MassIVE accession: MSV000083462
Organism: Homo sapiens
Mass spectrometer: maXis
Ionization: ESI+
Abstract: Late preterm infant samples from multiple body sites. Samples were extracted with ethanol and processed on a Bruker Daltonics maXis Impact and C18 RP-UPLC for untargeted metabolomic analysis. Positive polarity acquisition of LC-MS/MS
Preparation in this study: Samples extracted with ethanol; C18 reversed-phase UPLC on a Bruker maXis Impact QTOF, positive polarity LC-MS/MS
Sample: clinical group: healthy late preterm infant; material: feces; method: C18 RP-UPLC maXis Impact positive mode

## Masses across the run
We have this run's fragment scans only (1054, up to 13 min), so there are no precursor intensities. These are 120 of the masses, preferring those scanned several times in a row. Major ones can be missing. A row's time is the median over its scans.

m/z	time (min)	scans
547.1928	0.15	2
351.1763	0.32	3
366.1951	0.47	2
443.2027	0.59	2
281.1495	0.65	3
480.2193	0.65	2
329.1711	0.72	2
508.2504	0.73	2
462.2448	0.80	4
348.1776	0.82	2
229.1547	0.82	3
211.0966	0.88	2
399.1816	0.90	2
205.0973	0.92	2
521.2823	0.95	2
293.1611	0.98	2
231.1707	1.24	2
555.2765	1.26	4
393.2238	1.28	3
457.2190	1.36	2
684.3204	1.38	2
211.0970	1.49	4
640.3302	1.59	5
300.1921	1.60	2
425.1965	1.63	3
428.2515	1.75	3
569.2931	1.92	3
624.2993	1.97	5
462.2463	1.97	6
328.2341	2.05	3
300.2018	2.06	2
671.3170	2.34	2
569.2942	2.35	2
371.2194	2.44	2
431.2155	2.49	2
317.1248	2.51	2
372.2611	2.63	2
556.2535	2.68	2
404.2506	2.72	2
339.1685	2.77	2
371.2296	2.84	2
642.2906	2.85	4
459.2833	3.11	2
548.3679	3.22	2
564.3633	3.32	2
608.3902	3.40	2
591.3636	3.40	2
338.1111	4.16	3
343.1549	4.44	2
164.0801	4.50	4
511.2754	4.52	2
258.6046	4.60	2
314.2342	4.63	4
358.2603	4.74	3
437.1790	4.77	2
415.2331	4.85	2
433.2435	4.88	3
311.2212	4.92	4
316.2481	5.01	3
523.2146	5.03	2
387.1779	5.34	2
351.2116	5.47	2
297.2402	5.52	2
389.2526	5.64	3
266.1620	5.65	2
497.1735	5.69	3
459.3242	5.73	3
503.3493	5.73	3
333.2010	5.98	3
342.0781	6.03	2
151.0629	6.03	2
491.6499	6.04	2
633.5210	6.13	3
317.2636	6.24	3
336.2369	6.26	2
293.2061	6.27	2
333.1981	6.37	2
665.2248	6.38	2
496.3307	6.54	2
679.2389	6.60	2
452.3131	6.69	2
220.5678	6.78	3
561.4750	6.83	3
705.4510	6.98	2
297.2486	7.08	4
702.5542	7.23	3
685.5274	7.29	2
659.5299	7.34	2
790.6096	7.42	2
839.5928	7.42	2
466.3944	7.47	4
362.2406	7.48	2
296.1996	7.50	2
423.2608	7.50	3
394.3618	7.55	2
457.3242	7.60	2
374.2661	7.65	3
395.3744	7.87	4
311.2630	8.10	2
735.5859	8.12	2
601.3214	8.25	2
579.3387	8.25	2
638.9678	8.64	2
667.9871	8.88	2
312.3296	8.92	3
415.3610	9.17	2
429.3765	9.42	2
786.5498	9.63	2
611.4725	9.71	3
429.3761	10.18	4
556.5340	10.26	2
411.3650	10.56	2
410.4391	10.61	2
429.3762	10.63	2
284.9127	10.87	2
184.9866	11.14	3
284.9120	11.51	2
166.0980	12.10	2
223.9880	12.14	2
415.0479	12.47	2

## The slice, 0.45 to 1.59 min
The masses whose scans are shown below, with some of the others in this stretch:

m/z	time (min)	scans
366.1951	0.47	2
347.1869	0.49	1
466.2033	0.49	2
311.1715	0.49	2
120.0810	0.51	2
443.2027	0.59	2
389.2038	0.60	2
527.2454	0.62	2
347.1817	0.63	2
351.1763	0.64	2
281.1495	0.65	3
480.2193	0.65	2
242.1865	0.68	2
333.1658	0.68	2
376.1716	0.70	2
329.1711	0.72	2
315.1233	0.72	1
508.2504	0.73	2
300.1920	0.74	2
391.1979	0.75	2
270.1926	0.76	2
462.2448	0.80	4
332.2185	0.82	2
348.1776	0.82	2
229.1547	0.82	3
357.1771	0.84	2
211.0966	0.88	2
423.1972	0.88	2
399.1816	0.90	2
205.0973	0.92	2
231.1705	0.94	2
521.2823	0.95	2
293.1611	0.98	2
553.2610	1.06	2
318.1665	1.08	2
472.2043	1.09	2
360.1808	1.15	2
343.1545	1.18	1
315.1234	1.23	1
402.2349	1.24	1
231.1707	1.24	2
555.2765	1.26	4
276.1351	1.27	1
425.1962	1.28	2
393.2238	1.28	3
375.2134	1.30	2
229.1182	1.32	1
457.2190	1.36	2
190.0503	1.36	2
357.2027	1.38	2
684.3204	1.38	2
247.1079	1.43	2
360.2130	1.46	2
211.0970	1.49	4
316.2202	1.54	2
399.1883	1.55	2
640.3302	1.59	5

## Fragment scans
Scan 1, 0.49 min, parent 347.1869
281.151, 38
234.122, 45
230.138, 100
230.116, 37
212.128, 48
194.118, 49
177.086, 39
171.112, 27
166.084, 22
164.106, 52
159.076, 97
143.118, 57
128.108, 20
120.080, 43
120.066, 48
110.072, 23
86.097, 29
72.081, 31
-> Low-mass fragments fit 86.097 C5H12N+, 72.081 C4H10N+. Commonly read as 86.097 (leucine or isoleucine immonium), though other structures fit. Formula: undetermined. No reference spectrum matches.

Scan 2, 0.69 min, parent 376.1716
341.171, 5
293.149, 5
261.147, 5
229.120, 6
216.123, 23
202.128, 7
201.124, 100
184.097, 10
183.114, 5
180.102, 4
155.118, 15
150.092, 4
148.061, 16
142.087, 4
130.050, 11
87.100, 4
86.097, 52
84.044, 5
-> Likely formula C15H25N3O8 ([M+H]+, ion C15H26N3O8+). (p = 0.97).
Ranked candidates for C15H25N3O8 [M+H]+:
  0.11 Asp-Ile-Glu, CCC(C)C(NC(=O)C(N)CC(=O)O)C(=O)NC(CCC(=O)O)C(=O)O
  0.09 Asp-Leu-Glu, CC(C)CC(NC(=O)C(N)CC(=O)O)C(=O)NC(CCC(=O)O)C(=O)O
  0.04 CC(C)CC(NC(=O)CC(N)C(=O)O)C(=O)NC(CCC(=O)O)C(=O)O (in silico)
  0.76 not listed
Assigned peaks:
  261.147 C11H21N2O5+ loss of C4H5NO3
  229.120 C10H17N2O4+ loss of C5H9NO4
  216.123 C10H18NO4+ loss of C5H8N2O4
  201.124 C9H17N2O3+ loss of C6H9NO5
  184.097 C9H14NO3+ loss of C6H12N2O5
  183.114 C9H15N2O2+ loss of C6H11NO6
  155.118 C8H15N2O+
  148.061 C5H10NO4+
  142.087 C7H12NO2+
  130.050 C5H8NO3+
  86.097 C5H12N+
  84.044 C4H6NO+

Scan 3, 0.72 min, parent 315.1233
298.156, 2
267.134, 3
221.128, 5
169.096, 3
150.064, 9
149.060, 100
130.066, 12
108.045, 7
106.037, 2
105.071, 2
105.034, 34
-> [M+H]+ of C18H18O5, probably Diethylene glycol dibenzoate, O=C(OCCOCCOC(=O)c1ccccc1)c1ccccc1. A better scan would help confirm this. (p = 0.83).
Ranked candidates for C18H18O5 [M+H]+:
  0.83 Diethylene glycol dibenzoate, O=C(OCCOCCOC(=O)c1ccccc1)c1ccccc1
  0.17 not listed
Assigned peaks:
  149.060 C9H9O2+ loss of C9H10O3
  105.034 C7H5O+ benzoyl

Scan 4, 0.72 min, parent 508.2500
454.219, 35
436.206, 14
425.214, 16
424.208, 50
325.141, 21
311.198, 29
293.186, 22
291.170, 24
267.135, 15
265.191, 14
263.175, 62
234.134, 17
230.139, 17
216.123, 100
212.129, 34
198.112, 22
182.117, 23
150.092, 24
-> Precursor loses 3 H2O to 454.219. Formula: undetermined. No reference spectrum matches.

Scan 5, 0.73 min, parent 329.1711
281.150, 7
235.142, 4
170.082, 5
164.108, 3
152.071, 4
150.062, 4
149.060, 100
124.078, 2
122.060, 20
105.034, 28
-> Tentative composition C15H25N2O6+. This ion alone may not settle the call. (p = 0.75).
Assigned peaks:
  281.150 C14H21N2O4+ loss of CH4O2
  170.082 C8H12NO3+ loss of C7H13NO3
  149.060 C9H9O2+ loss of C6H16N2O4
  122.060 C7H8NO+
  105.034 C7H5O+

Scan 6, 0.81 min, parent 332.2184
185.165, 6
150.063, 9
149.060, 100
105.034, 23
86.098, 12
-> Likely formula C15H29N3O5 ([M+H]+, ion C15H30N3O5+). A better scan would help confirm this. (p = 0.93).
Assigned peaks:
  185.165 C10H21N2O+ loss of C5H9NO4
  149.060 C9H9O2+
  105.034 C7H5O+
  86.098 C5H12N+

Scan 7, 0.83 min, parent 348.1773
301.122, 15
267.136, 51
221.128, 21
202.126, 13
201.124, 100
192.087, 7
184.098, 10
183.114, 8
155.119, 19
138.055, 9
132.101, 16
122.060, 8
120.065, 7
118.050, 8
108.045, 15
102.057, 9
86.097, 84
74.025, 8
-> Likely formula C14H25N3O7 ([M+H]+, ion C14H26N3O7+). A better scan would help confirm this. (p = 0.92).
Assigned peaks:
  267.136 C13H19N2O4+
  221.128 C12H17N2O2+
  201.124 C9H17N2O3+ loss of C5H9NO4
  192.087 C7H14NO5+ loss of C7H12N2O2
  184.098 C9H14NO3+ loss of C5H12N2O4
  183.114 C9H15N2O2+ loss of C5H11NO5
  155.119 C8H15N2O+ loss of C6H11NO6
  138.055 C7H8NO2+
  132.101 C6H14NO2+
  122.060 C7H8NO+
  120.065 C4H10NO3+
  118.050 C4H8NO3+
  108.045 C6H6NO+
  102.057 C4H8NO2+
  86.097 C5H12N+
  74.025 C2H4NO2+

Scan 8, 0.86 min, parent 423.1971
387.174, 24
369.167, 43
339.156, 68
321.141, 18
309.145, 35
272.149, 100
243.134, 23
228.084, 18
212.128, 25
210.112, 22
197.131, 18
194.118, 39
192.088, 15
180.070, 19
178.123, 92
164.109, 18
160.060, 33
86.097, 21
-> Precursor loses 2 H2O to 387.174, 3 H2O to 369.167, C6H12O6 to 243.134. Low-mass fragments fit 86.097 C5H12N+. Commonly read as 86.097 (leucine or isoleucine immonium), though other structures fit. Formula candidates: C17H31N2O10+, score 0.13. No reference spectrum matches.

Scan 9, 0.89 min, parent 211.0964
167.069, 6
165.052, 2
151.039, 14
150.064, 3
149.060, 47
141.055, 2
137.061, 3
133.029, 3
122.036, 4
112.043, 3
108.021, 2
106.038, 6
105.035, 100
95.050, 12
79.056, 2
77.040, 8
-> [M+H]+ of C11H14O4, probably 2-(2-Hydroxyethoxy)ethyl benzoate, O=C(OCCOCCO)c1ccccc1. (p = 0.73). Likely class: Benzene and substituted derivatives.
Ranked candidates for C11H14O4 [M+H]+:
  0.73 2-(2-Hydroxyethoxy)ethyl benzoate, O=C(OCCOCCO)c1ccccc1
  0.27 not listed
Assigned peaks:
  151.039 C8H7O3+ loss of C3H8O
  149.060 C9H9O2+ loss of C2H6O2
  105.035 C7H5O+ benzoyl
  95.050 C6H7O+ loss of C5H8O3
  77.040 C6H5+ phenyl

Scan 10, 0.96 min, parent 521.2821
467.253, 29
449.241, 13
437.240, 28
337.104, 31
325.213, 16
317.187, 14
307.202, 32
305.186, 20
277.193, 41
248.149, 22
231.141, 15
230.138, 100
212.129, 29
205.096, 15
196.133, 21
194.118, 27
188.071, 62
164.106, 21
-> Likely formula C22H40N4O10 ([M+H]+, ion C22H41N4O10+). (p = 0.86). Likely class: Carboxylic acids and derivatives. A better scan would help confirm this.
Assigned peaks:
  467.253 C22H35N4O7+ loss of 3 H2O
  337.104 C10H17N4O9+ loss of C12H24O
  317.187 C13H25N4O5+
  305.186 C12H25N4O5+
  277.193 C16H25N2O2+
  248.149 C11H22NO5+
  230.138 C11H20NO4+
  212.129 C11H18NO3+
  196.133 C11H18NO2+
  194.118 C11H16NO2+
  188.071 C11H10NO2+

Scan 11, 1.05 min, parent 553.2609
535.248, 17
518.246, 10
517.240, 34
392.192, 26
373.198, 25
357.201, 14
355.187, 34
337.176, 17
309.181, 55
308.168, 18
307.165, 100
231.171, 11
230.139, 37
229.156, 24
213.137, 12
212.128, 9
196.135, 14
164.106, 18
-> Tentative composition C23H41N2O13+. (p = 0.52).
Assigned peaks:
  535.248 C23H39N2O12+ loss of H2O
  517.240 C23H37N2O11+ loss of 2 H2O
  392.192 C17H30NO9+ loss of C6H11NO4
  373.198 C17H29N2O7+ loss of C6H12O6
  355.187 C17H27N2O6+ loss of C6H14O7
  309.181 C16H25N2O4+
  231.171 C11H23N2O3+
  230.139 C11H20NO4+
  229.156 C11H21N2O3+
  212.128 C11H18NO3+
  196.135 C11H18NO2+
  164.106 C10H14NO+

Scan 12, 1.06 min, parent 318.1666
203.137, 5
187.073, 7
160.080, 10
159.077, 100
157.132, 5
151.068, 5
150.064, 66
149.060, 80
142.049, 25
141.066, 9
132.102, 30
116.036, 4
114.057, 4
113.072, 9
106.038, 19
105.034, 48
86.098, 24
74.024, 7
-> Low-mass fragments fit 113.072 C5H9N2O+, 86.098 C5H12N+, 74.024 C2H4NO2+. Commonly read as 86.098 (leucine or isoleucine immonium), though other structures fit. Formula: undetermined. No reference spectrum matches.

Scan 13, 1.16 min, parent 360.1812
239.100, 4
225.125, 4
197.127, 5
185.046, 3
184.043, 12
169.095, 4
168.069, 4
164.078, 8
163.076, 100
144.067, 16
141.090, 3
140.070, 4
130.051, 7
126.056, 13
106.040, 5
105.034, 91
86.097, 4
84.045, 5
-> [M+NH4]+ of C20H22O5; best candidate, uncertain: Di(propylene glycol) dibenzoate, CC(COCC(C)OC(=O)c1ccccc1)OC(=O)c1ccccc1. (p = 0.60). Likely class: Benzene and substituted derivatives.
Ranked candidates for C20H22O5 [M+NH4]+:
  0.60 Di(propylene glycol) dibenzoate, CC(COCC(C)OC(=O)c1ccccc1)OC(=O)c1ccccc1
  0.14 2-(2-benzoyloxypropoxy)propyl benzoate, CC(COC(=O)c1ccccc1)OCC(C)OC(=O)c1ccccc1
  0.06 2-(1-benzoyloxypropan-2-yloxy)propyl benzoate, CC(COC(=O)c1ccccc1)OC(C)COC(=O)c1ccccc1
  0.04 3-(3-benzoyloxypropoxy)propyl benzoate, O=C(OCCCOCCCOC(=O)c1ccccc1)c1ccccc1
  0.16 not listed
Assigned peaks:
  163.076 C10H11O2+ loss of C10H15NO3
  105.034 C7H5O+

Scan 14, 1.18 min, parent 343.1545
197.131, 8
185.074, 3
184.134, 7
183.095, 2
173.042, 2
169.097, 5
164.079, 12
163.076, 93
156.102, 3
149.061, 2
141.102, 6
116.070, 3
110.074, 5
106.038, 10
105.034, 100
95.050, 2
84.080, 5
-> Elutes with scan 13, and together they fit one molecule, C20H22O5, as [M+NH4]+ there and [M+H]+ here. [M+H]+ of C20H22O5; a weak lead is Di(propylene glycol) dibenzoate, CC(COCC(C)OC(=O)c1ccccc1)OC(=O)c1ccccc1 or something close to it. A better scan would help confirm this. (p = 0.70).
Ranked candidates for C20H22O5 [M+H]+:
  0.44 Di(propylene glycol) dibenzoate, CC(COCC(C)OC(=O)c1ccccc1)OC(=O)c1ccccc1
  0.20 3-(3-benzoyloxypropoxy)propyl benzoate, O=C(OCCCOCCCOC(=O)c1ccccc1)c1ccccc1
  0.12 2-(2-benzoyloxypropoxy)propyl benzoate, CC(COC(=O)c1ccccc1)OCC(C)OC(=O)c1ccccc1
  0.09 3-(2-benzoyloxypropoxy)propyl benzoate, CC(COCCCOC(=O)c1ccccc1)OC(=O)c1ccccc1
  0.15 not listed
Assigned peaks:
  163.076 C10H11O2+ loss of C10H12O3
  105.034 C7H5O+

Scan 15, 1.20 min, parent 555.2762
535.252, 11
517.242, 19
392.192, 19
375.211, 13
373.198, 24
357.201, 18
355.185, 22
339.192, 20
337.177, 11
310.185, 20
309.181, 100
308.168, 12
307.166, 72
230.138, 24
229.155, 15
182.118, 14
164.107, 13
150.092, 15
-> Precursor loses C6H12O6 to 375.211. Formula candidates: C30H39N2O8+, score 0.10; C27H43N2O8S+, score 0.09. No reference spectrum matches.

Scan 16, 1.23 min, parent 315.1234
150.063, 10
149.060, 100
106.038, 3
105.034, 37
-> [M+H]+ of C18H18O5, probably Diethylene glycol dibenzoate, O=C(OCCOCCOC(=O)c1ccccc1)c1ccccc1. A better scan would help confirm this. (p = 0.83).
Ranked candidates for C18H18O5 [M+H]+:
  0.83 Diethylene glycol dibenzoate, O=C(OCCOCCOC(=O)c1ccccc1)c1ccccc1
  0.17 not listed
Assigned peaks:
  149.060 C9H9O2+ loss of C9H10O3
  105.034 C7H5O+ benzoyl

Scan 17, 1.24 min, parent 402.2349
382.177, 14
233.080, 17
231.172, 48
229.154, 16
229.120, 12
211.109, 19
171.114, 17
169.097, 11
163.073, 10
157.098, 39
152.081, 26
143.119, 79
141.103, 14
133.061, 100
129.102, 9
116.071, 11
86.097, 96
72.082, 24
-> Low-mass fragments fit 116.071 C5H10NO2+, 86.097 C5H12N+, 72.082 C4H10N+. Commonly read as 86.097 (leucine or isoleucine immonium), though other structures fit. Formula: undetermined. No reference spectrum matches.

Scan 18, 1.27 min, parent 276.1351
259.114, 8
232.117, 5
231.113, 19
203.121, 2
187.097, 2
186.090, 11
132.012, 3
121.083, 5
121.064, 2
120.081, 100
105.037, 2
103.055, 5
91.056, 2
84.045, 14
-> [M+H]+ of C14H17N3O3; a weak lead is Cyclo(S-Phe-S-Gln), NC(=O)CCC1NC(=O)C(Cc2ccccc2)NC1=O or something close to it. (p = 0.66). Likely class: Carboxylic acids and derivatives.
Assigned peaks:
  231.113 C13H15N2O2+ loss of CH3NO
  120.081 C8H10N+ loss of C6H8N2O3
  103.055 C8H7+ loss of C6H11N3O3
  84.045 C4H6NO+ loss of C10H12N2O2

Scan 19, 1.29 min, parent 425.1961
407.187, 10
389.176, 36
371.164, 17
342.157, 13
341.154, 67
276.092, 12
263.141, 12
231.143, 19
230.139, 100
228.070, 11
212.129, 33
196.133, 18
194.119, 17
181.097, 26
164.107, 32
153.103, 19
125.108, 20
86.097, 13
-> Likely formula C17H32N2O8S ([M+H]+, ion C17H33N2O8S+). (p = 0.87). Likely class: Carboxylic acids and derivatives. A better scan would help confirm this.
Ranked candidates for C17H32N2O8S [M+H]+:
  0.08 CSCCC(NC(=O)C(CC(C)C)NCC(=O)C(O)C(O)C(O)CO)C(=O)O (in silico)
  0.03 CCC(C)C(NCC(=O)C(O)C(O)C(O)CO)C(=O)NC(CCSC)C(=O)O (in silico)
  0.89 not listed
Assigned peaks:
  407.187 C17H31N2O7S+ loss of H2O
  389.176 C17H29N2O6S+ loss of 2 H2O
  371.164 C17H27N2O5S+ loss of 3 H2O
  341.154 C16H25N2O4S+
  276.092 C11H18NO5S+ loss of C6H15NO3
  230.139 C11H20NO4+ loss of C6H13NO4S
  212.129 C11H18NO3+
  196.133 C11H18NO2+
  194.119 C11H16NO2+
  181.097 C9H13N2O2+
  164.107 C10H14NO+
  153.103 C8H13N2O+
  125.108 C7H13N2+
  86.097 C5H12N+

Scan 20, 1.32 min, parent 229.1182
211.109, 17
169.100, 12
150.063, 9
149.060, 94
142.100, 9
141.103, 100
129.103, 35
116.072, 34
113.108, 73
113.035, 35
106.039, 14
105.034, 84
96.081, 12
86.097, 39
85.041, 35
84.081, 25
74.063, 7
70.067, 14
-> Tentative composition C10H17N2O4+. (p = 0.56).
Assigned peaks:
  211.109 C10H15N2O3+ loss of H2O
  149.060 C9H9O2+
  141.103 C7H13N2O+ loss of C3H4O3
  129.103 C6H13N2O+ loss of C4H4O3
  116.072 C5H10NO2+ loss of C5H7NO2
  113.108 C6H13N2+ loss of C4H4O4
  113.035 C4H5N2O2+ loss of C6H12O2
  105.034 C7H5O+
  96.081 C6H10N+ loss of C4H7NO4
  86.097 C5H12N+ loss of C5H5NO4
  85.041 C3H5N2O+ loss of C7H12O3
  84.081 C5H10N+ loss of C5H7NO4
  70.067 C4H8N+ loss of C6H9NO4

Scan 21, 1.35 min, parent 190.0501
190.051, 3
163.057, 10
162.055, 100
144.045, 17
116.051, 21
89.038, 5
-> [M+H]+ of C10H7NO3, probably Kynurenic acid, O=C(O)c1cc(=O)c2ccccc2[nH]1. (p = 0.79). Likely class: Quinolines and derivatives.
Ranked candidates for C10H7NO3 [M+H]+:
  0.79 Kynurenic acid, O=C(O)c1cc(=O)c2ccccc2[nH]1
  0.05 8-hydroxy-2-quinolinecarboxylic acid, O=C(O)c1ccc2cccc(O)c2n1
  0.16 not listed
Assigned peaks:
  190.051 precursor
  162.055 C9H8NO2+ loss of CO
  144.045 C9H6NO+ loss of CH2O2
  116.051 C8H6N+ loss of C2H2O3
  89.038 C7H5+ loss of C3H3NO3

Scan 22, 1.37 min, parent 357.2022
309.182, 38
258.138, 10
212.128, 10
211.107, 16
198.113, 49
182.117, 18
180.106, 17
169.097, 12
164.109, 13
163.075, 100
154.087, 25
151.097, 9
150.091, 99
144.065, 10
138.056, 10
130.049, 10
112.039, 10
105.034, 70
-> Tentative composition C17H29N2O6+. This ion alone may not settle the call. (p = 0.83).
Assigned peaks:
  309.182 C16H25N2O4+ loss of CH4O2
  212.128 C11H18NO3+ loss of C6H11NO3
  211.107 C10H15N2O3+ loss of C7H14O3
  198.113 C10H16NO3+ loss of C7H13NO3
  182.117 C10H16NO2+ loss of C7H13NO4
  169.097 C8H13N2O2+ loss of C9H16O4
  164.109 C10H14NO+ loss of C7H15NO5
  163.075 C10H11O2+ loss of C7H18N2O4
  154.087 C8H12NO2+
  150.091 C9H12NO+
  144.065 C6H10NO3+
  138.056 C7H8NO2+
  130.049 C5H8NO3+
  112.039 C5H6NO2+
  105.034 C7H5O+

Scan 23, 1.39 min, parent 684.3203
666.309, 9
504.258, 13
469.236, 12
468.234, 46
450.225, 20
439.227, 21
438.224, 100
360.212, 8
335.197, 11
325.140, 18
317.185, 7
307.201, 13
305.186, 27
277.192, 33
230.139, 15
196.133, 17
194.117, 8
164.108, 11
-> Precursor loses C6H12O6 to 504.258. Formula candidates: C33H51NO12P+, score 0.39; C40H46NO9+, score 0.25; C33H50NO14+, score 0.16. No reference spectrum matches.

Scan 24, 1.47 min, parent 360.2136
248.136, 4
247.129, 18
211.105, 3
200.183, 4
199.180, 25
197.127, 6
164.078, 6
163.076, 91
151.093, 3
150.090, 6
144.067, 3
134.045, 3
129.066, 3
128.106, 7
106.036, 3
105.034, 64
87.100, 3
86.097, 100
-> Low-mass fragments fit 86.097 C5H12N+. Commonly read as 86.097 (leucine or isoleucine immonium), though other structures fit. Formula candidates: C16H30N3O6+, score 0.12. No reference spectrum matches.

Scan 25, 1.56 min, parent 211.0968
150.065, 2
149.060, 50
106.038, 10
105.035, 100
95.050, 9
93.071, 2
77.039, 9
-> [M+H]+ of C11H14O4, probably 2-(2-Hydroxyethoxy)ethyl benzoate, O=C(OCCOCCO)c1ccccc1. (p = 0.75). Likely class: Benzene and substituted derivatives.
Ranked candidates for C11H14O4 [M+H]+:
  0.75 2-(2-Hydroxyethoxy)ethyl benzoate, O=C(OCCOCCO)c1ccccc1
  0.25 not listed
Assigned peaks:
  149.060 C9H9O2+ loss of C2H6O2
  105.035 C7H5O+ benzoyl
  95.050 C6H7O+ loss of C5H8O3
  77.039 C6H5+ phenyl

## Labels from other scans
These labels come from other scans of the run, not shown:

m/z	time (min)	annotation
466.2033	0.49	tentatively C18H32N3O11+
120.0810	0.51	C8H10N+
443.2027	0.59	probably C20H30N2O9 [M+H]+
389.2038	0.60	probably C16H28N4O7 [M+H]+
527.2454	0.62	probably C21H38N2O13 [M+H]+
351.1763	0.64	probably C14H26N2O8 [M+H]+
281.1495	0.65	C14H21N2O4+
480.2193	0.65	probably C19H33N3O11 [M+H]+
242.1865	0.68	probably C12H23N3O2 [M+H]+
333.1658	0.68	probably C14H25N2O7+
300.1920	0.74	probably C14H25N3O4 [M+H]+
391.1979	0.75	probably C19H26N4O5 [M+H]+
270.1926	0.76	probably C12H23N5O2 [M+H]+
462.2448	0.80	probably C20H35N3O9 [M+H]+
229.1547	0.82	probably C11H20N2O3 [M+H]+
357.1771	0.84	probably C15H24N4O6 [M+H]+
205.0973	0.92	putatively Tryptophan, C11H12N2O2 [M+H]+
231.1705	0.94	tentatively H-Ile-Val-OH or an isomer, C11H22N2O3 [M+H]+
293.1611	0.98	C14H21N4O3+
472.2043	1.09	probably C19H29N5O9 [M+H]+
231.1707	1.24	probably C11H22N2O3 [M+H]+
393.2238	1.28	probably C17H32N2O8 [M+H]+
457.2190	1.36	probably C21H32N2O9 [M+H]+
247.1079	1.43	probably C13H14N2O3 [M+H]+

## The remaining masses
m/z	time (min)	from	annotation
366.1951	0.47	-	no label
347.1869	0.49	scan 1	no label
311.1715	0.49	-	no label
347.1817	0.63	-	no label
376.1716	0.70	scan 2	probably C15H25N3O8 [M+H]+
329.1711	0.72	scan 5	tentatively C15H25N2O6+
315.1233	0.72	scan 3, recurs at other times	likely Diethylene glycol dibenzoate, C18H18O5 [M+H]+, usually a lab contaminant (perhaps background, or a peak's tail)
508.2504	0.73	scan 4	no label
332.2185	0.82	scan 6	probably C15H29N3O5 [M+H]+
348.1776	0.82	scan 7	probably C14H25N3O7 [M+H]+
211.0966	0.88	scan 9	likely 2-(2-Hydroxyethoxy)ethyl benzoate, C11H14O4 [M+H]+, usually a lab contaminant
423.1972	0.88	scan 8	no label
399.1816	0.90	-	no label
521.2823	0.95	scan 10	probably C22H40N4O10 [M+H]+
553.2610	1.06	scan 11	tentatively C23H41N2O13+
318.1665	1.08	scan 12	no label
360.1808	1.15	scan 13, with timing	probably [M+NH4]+ of the molecule that gives 343.1545 (tentatively Di(propylene glycol) dibenzoate or an isomer), usually a lab contaminant
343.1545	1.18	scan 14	tentatively Di(propylene glycol) dibenzoate or an isomer, C20H22O5 [M+H]+, usually a lab contaminant
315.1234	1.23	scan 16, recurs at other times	likely Diethylene glycol dibenzoate, C18H18O5 [M+H]+, usually a lab contaminant (perhaps background, or a peak's tail)
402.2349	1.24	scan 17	no label
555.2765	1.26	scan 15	no label
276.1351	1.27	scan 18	tentatively Cyclo(S-Phe-S-Gln) or an isomer, C14H17N3O3 [M+H]+
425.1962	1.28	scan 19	probably C17H32N2O8S [M+H]+
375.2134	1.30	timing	probably [M+H-H2O]+ of the molecule that gives 393.2238 (C17H32N2O8)
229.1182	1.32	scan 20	tentatively C10H17N2O4+
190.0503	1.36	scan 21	likely Kynurenic acid, C10H7NO3 [M+H]+
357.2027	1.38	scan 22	tentatively C17H29N2O6+
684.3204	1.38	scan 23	no label
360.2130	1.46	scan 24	no label
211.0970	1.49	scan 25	likely 2-(2-Hydroxyethoxy)ethyl benzoate, C11H14O4 [M+H]+, usually a lab contaminant
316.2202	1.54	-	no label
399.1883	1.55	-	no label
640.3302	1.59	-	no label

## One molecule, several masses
- At 1.18 min, 2 masses probably come from one molecule, tentatively Di(propylene glycol) dibenzoate or an isomer (C20H22O5), usually a lab contaminant: 343.1545 [M+H]+ and 360.1808 [M+NH4]+.
- At 1.28 min, 2 masses probably come from one molecule, C17H32N2O8: 393.2238 [M+H]+ and 375.2134 [M+H-H2O]+.